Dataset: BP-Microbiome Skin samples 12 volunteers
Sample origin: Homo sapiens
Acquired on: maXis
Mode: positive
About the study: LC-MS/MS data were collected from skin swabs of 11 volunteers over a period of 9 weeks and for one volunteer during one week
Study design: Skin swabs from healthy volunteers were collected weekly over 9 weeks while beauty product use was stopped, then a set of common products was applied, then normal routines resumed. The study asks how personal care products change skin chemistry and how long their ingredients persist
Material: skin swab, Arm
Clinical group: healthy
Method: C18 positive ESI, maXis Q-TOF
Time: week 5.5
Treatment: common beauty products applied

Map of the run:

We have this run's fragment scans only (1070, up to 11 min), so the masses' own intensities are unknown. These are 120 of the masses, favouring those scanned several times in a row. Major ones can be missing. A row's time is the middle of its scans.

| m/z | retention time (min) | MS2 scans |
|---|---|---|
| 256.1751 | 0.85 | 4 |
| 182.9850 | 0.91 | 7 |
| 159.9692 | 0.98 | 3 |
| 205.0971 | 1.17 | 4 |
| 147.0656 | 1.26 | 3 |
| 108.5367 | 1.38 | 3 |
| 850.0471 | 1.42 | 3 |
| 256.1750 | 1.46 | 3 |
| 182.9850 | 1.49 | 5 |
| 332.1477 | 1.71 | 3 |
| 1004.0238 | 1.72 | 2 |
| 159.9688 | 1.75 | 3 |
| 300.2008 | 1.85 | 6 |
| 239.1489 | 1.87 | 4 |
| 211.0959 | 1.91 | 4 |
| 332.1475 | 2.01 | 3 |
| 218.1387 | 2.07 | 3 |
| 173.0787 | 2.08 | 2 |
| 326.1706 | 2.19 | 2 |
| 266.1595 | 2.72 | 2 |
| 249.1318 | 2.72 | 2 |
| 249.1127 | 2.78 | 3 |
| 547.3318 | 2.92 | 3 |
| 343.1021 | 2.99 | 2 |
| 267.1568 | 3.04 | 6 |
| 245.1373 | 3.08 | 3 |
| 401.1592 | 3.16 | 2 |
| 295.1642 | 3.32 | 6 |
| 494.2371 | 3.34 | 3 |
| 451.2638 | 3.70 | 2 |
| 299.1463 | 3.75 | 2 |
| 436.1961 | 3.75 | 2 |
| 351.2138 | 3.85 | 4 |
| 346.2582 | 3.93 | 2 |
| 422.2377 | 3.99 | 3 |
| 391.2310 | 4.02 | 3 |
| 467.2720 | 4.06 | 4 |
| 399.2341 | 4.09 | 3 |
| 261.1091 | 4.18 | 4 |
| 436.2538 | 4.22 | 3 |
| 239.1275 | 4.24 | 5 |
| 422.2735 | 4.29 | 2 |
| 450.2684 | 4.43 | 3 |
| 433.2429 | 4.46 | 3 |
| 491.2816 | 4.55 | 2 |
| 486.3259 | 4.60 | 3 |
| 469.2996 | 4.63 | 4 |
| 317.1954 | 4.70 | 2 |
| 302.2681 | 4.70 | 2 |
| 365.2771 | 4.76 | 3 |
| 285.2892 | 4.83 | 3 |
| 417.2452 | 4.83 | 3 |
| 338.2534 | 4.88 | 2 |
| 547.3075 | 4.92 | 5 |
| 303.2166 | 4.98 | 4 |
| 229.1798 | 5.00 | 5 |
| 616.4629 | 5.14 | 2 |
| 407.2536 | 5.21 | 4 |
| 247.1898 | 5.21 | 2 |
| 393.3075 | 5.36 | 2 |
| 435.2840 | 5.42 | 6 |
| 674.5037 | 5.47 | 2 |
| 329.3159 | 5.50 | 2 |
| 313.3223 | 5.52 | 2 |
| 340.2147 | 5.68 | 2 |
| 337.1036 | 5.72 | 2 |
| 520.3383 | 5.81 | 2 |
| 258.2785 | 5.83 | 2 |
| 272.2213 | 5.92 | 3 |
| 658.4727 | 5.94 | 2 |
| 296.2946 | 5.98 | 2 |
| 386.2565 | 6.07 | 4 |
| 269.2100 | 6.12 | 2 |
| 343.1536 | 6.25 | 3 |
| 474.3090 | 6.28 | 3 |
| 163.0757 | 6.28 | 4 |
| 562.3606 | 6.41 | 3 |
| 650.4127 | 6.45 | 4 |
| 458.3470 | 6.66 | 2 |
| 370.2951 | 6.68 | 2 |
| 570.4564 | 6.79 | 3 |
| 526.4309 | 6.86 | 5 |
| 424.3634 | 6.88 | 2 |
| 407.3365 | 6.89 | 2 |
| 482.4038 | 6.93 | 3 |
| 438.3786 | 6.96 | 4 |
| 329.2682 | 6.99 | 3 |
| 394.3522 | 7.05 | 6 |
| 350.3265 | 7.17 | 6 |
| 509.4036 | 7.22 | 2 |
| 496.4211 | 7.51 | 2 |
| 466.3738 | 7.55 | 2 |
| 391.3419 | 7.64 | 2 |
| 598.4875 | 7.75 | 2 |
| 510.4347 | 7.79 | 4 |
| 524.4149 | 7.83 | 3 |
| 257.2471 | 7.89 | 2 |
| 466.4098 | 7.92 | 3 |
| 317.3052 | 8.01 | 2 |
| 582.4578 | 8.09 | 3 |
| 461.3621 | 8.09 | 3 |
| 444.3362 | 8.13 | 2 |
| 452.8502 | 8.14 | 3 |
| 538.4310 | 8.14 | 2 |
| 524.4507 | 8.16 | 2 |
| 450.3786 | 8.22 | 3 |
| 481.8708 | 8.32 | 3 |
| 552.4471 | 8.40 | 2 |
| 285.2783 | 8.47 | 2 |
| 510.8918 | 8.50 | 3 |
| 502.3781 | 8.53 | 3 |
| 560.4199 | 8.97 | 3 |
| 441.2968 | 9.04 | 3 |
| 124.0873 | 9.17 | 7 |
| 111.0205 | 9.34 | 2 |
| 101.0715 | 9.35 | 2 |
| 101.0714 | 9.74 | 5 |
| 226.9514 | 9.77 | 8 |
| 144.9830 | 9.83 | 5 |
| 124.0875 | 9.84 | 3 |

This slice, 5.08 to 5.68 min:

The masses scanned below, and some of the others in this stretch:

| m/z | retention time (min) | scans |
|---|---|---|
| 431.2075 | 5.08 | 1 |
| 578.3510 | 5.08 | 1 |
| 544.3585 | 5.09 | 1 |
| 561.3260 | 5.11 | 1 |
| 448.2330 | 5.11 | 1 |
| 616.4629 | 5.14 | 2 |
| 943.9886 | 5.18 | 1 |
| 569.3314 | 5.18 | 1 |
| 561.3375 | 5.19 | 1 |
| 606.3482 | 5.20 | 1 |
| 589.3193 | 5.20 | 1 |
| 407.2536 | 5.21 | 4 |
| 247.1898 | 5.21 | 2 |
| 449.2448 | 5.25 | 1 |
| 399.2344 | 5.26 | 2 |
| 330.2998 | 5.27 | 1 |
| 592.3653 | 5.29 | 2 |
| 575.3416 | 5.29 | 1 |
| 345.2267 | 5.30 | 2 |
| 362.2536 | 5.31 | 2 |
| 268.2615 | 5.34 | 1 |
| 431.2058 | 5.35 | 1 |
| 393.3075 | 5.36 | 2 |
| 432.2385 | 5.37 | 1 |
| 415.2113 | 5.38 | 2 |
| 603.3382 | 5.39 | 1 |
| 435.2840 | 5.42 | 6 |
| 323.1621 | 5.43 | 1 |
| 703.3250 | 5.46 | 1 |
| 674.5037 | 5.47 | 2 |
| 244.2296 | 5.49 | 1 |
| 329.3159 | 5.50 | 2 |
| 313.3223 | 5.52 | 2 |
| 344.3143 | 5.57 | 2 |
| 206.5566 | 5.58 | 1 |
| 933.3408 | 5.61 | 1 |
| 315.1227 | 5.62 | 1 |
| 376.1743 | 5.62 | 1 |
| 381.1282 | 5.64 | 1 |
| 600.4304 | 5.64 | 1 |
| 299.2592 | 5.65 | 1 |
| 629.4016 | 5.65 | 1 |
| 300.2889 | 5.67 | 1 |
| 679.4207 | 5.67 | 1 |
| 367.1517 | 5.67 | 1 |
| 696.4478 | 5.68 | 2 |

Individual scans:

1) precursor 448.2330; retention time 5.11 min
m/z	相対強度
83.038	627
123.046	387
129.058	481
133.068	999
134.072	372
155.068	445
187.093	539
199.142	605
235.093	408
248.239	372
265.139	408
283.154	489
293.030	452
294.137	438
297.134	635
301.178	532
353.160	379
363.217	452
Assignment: Tentative composition C24H34NO7+. Another ion of the same compound would help confirm this. Some main peaks are unassigned, so the spectrum may be mixed.

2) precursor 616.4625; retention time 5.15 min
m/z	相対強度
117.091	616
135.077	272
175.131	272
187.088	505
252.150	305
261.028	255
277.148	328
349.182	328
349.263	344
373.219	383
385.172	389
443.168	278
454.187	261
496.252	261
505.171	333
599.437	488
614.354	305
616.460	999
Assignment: Tentative composition C30H66NO11+. Another ion of the same compound would help confirm this.

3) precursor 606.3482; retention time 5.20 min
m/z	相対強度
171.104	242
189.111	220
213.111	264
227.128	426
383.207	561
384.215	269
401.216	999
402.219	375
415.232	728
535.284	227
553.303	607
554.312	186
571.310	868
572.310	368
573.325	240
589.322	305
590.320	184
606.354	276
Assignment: Ion formula C29H52NO12+; adduct and structure open. Estimated probability 0.98. Class: Glycerolipids.
Peak formulas, by exact mass: 189.111 C9H17O4+; 213.111 C11H17O4+; 227.128 C12H19O4+; 383.207 C20H31O7+; 401.216 C20H33O8+; 415.232 C21H35O8+; 553.303 C29H45O10+ (loss of 2 H2O + NH3); 554.312 C25H48NO12+ (loss of C4H4); 571.310 C29H47O11+ (loss of H2O + NH3); 572.310 C28H46NO11+; 589.322 C29H49O12+ (loss of NH3); 590.320 C28H48NO12+ (loss of CH4); 606.354 C29H52NO12+ (precursor)

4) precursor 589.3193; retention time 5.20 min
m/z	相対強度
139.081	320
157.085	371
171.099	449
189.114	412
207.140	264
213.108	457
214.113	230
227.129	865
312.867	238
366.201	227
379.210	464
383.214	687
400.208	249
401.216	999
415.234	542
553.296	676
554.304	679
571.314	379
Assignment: Ion formula C29H49O12+; adduct and structure open. Another ion of the same compound would help confirm this. Estimated probability 0.91.
Peak formulas, by exact mass: 157.085 C8H13O3+; 227.129 C12H19O4+; 379.210 C21H31O6+; 401.216 C20H33O8+; 415.234 C21H35O8+; 553.296 C29H45O10+ (loss of 2 H2O); 571.314 C29H47O11+ (loss of H2O)

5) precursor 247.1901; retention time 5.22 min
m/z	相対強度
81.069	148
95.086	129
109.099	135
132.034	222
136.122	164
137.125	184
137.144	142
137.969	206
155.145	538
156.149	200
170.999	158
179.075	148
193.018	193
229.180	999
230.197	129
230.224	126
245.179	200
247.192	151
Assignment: [M+H]+ of MG 10:0, C13H26O4. Some main peaks are unassigned, so the spectrum may be mixed.

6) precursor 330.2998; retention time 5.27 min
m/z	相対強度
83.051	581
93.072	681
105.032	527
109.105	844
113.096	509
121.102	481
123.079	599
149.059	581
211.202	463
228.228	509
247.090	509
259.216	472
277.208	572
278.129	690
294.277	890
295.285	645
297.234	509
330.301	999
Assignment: Tentative composition C19H40NO3+. A better scan would help confirm this. Some main peaks are unassigned, so the spectrum may be mixed.

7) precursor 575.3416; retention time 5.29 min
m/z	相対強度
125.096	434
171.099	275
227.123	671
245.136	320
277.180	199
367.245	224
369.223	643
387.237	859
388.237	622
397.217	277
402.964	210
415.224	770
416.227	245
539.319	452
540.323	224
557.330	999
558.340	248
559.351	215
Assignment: Ion formula C29H51O11+; adduct and structure open. A better scan would help confirm this. Some main peaks are unassigned, so the spectrum may be mixed.

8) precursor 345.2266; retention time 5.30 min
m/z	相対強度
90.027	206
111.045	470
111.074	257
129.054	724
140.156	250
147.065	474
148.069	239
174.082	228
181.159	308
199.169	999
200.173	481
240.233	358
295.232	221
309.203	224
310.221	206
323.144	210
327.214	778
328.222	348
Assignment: Tentative composition C18H33O6+.

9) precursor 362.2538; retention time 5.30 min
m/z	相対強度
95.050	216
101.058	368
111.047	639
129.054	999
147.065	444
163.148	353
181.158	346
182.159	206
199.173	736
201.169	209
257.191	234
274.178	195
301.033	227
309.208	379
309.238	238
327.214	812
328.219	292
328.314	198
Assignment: Tentative composition C18H36NO6+. Another ion of the same compound would help confirm this. Some main peaks are unassigned, so the spectrum may be mixed.

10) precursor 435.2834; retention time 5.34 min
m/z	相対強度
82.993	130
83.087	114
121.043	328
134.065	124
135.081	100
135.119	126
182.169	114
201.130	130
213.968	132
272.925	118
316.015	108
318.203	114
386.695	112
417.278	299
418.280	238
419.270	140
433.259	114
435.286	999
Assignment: Tentative composition C24H39N2O5+. A better scan would help confirm this.

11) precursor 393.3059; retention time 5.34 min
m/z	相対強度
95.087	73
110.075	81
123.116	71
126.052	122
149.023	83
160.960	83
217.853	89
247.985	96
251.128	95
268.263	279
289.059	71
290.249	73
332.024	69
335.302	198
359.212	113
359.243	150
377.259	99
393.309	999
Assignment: Tentative composition C21H42N2NaO3+. Another ion of the same compound would help confirm this.

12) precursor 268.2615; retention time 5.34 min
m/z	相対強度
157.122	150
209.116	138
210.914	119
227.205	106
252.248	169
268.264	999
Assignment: Tentative composition C17H34NO+. A better scan would help confirm this.

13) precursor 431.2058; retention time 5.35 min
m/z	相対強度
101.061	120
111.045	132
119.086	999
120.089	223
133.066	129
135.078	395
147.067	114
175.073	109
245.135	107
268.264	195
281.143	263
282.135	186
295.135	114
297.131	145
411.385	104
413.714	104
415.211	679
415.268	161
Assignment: Tentative composition C24H31O7+.

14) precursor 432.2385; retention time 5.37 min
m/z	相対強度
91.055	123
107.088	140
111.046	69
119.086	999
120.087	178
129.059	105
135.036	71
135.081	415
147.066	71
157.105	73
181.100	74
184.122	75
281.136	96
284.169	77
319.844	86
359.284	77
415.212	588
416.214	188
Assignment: Ion formula C24H34NO6+; adduct and structure open. Estimated probability 0.93.
Peak formulas, by exact mass: 91.055 C7H7+; 119.086 C9H11+; 135.081 C9H11O+; 147.066 C6H11O4+; 181.100 C14H13+; 281.136 C15H21O5+; 415.212 C24H31O6+ (loss of NH3)

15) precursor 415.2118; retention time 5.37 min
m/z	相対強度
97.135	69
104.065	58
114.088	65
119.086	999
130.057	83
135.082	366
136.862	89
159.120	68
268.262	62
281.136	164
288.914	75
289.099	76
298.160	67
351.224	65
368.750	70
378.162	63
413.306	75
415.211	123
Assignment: Ion formula C24H31O6+; adduct and structure open. Estimated probability 0.92.
Peak formulas, by exact mass: 119.086 C9H11+; 281.136 C15H21O5+; 415.211 C24H31O6+ (precursor)

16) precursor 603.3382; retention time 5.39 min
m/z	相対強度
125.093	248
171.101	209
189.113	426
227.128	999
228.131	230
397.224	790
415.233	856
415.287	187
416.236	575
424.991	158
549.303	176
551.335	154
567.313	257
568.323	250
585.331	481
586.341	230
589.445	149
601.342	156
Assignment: Tentative composition C30H51O12+.
Peak formulas, by exact mass: 171.101 C9H15O3+; 189.113 C9H17O4+; 227.128 C12H19O4+; 397.224 C21H33O7+; 415.233 C21H35O8+; 549.303 C30H45O9+ (loss of 3 H2O); 567.313 C30H47O10+ (loss of 2 H2O); 585.331 C30H49O11+ (loss of H2O)

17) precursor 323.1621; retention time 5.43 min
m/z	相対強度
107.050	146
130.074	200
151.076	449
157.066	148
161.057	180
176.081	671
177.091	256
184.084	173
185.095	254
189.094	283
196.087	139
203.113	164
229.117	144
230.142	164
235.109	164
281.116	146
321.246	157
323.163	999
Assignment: Ion formula C21H23O3+; adduct and structure open. A better scan would help confirm this. Some main peaks are unassigned, so the spectrum may be mixed.

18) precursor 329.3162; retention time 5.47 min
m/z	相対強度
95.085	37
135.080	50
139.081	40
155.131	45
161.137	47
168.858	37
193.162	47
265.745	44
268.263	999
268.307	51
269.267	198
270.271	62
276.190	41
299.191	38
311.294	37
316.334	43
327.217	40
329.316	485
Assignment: Ion C19H41N2O2+, likely [M+H]+ of C19H40N2O2; structure open. Estimated probability 0.92.
Candidates for C19H40N2O2 [M+H]+, with the chance of each: N,N-dimethyl-3-(tetradecanoylamino)propan-1-amine oxide, CCCCCCCCCCCCCC(=O)NCCC[N+](C)(C)[O-]: 29%; something else: 71%
Peak formulas, by exact mass: 135.080 C9H11O+; 268.263 C17H34NO+ (loss of C2H7NO); 329.316 C19H41N2O2+ (precursor)

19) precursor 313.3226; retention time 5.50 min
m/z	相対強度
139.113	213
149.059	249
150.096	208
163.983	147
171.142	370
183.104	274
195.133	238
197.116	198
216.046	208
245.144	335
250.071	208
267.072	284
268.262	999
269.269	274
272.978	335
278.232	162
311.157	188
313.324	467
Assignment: Tentative composition C19H41N2O+. A better scan would help confirm this. Some main peaks are unassigned, so the spectrum may be mixed.

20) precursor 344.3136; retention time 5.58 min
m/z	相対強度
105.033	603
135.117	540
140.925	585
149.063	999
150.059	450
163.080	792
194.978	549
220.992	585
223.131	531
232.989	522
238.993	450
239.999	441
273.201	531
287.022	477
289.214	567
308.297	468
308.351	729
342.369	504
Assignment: Tentative composition C20H42NO3+. A better scan would help confirm this. Some main peaks are unassigned, so the spectrum may be mixed.

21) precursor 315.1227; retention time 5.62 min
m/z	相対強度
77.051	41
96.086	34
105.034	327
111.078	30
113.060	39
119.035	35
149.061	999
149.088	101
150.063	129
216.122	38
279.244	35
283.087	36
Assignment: Likely Diethylene glycol dibenzoate, O=C(OCCOCCOC(=O)c1ccccc1)c1ccccc1 (C18H18O5, [M+H]+). A better scan would help confirm this. Estimated probability 0.87.
Candidates for C18H18O5 [M+H]+, with the chance of each: Diethylene glycol dibenzoate, O=C(OCCOCCOC(=O)c1ccccc1)c1ccccc1: 87%; something else: 13%
Peak formulas, by exact mass: 105.034 C7H5O+ benzoyl; 149.061 C9H9O2+

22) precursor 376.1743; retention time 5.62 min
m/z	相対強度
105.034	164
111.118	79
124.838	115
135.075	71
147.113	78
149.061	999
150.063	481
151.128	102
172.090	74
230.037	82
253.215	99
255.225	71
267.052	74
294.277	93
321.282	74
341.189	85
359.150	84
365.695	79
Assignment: Tentative composition C20H26NO6+. Estimated probability 0.56.
Peak formulas, by exact mass: 105.034 C7H5O+; 111.118 C8H15+; 149.061 C9H9O2+; 359.150 C20H23O6+ (loss of NH3)

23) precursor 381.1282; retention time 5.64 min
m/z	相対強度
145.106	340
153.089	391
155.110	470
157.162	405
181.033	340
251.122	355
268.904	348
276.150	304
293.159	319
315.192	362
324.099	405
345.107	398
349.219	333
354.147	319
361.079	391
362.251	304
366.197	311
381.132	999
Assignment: Tentative composition C20H22NaO6+. Another ion of the same compound would help confirm this. Some main peaks are unassigned, so the spectrum may be mixed.

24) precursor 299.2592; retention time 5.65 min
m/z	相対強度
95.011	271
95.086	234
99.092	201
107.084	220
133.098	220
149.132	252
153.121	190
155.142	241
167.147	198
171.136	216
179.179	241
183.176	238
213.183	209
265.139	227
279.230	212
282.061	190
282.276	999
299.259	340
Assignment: Tentative composition C18H35O3+. A better scan would help confirm this. Some main peaks are unassigned, so the spectrum may be mixed.

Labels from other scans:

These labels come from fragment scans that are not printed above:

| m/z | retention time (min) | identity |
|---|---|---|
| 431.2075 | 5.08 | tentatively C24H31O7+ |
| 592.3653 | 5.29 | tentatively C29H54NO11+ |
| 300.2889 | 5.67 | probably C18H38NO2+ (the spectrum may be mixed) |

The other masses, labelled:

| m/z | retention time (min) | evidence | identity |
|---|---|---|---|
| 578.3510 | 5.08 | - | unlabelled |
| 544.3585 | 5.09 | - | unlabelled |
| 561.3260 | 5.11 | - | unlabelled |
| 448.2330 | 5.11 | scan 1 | tentatively C24H34NO7+ (the spectrum may be mixed) |
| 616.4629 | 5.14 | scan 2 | tentatively C30H66NO11+ |
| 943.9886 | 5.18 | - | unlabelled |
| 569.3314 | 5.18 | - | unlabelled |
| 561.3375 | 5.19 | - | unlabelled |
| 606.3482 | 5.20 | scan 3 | C29H52NO12+ |
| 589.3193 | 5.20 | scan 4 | probably C29H49O12+ |
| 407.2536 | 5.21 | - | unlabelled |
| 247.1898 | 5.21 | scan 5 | likely MG 10:0, C13H26O4 [M+H]+ (the spectrum may be mixed) |
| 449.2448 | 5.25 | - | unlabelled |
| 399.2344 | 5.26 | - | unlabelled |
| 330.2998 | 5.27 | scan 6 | tentatively C19H40NO3+ (the spectrum may be mixed) |
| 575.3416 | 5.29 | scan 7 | probably C29H51O11+ (the spectrum may be mixed) |
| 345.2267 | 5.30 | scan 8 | tentatively C18H33O6+ |
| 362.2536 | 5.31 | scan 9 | tentatively C18H36NO6+ (the spectrum may be mixed) |
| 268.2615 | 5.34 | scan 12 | tentatively C17H34NO+ |
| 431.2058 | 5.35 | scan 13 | tentatively C24H31O7+ |
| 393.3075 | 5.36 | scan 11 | tentatively C21H42N2NaO3+ |
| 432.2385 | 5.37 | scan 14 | C24H34NO6+ |
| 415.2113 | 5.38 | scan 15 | C24H31O6+ |
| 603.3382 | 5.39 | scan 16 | tentatively C30H51O12+ |
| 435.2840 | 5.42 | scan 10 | tentatively C24H39N2O5+ |
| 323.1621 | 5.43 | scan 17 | probably C21H23O3+ (the spectrum may be mixed) |
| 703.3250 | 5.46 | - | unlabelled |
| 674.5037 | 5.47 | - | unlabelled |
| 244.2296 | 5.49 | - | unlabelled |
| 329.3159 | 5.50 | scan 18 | probably C19H40N2O2 [M+H]+ |
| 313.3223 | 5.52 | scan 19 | tentatively C19H41N2O+ (the spectrum may be mixed) |
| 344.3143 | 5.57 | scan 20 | tentatively C20H42NO3+ (the spectrum may be mixed) |
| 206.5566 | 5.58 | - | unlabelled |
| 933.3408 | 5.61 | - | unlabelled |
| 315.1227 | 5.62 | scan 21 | likely Diethylene glycol dibenzoate, C18H18O5 [M+H]+, usually a lab contaminant |
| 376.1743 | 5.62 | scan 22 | tentatively C20H26NO6+ |
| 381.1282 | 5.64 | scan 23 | tentatively C20H22NaO6+ (the spectrum may be mixed) |
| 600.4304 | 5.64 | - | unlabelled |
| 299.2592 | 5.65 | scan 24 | tentatively C18H35O3+ (the spectrum may be mixed) |
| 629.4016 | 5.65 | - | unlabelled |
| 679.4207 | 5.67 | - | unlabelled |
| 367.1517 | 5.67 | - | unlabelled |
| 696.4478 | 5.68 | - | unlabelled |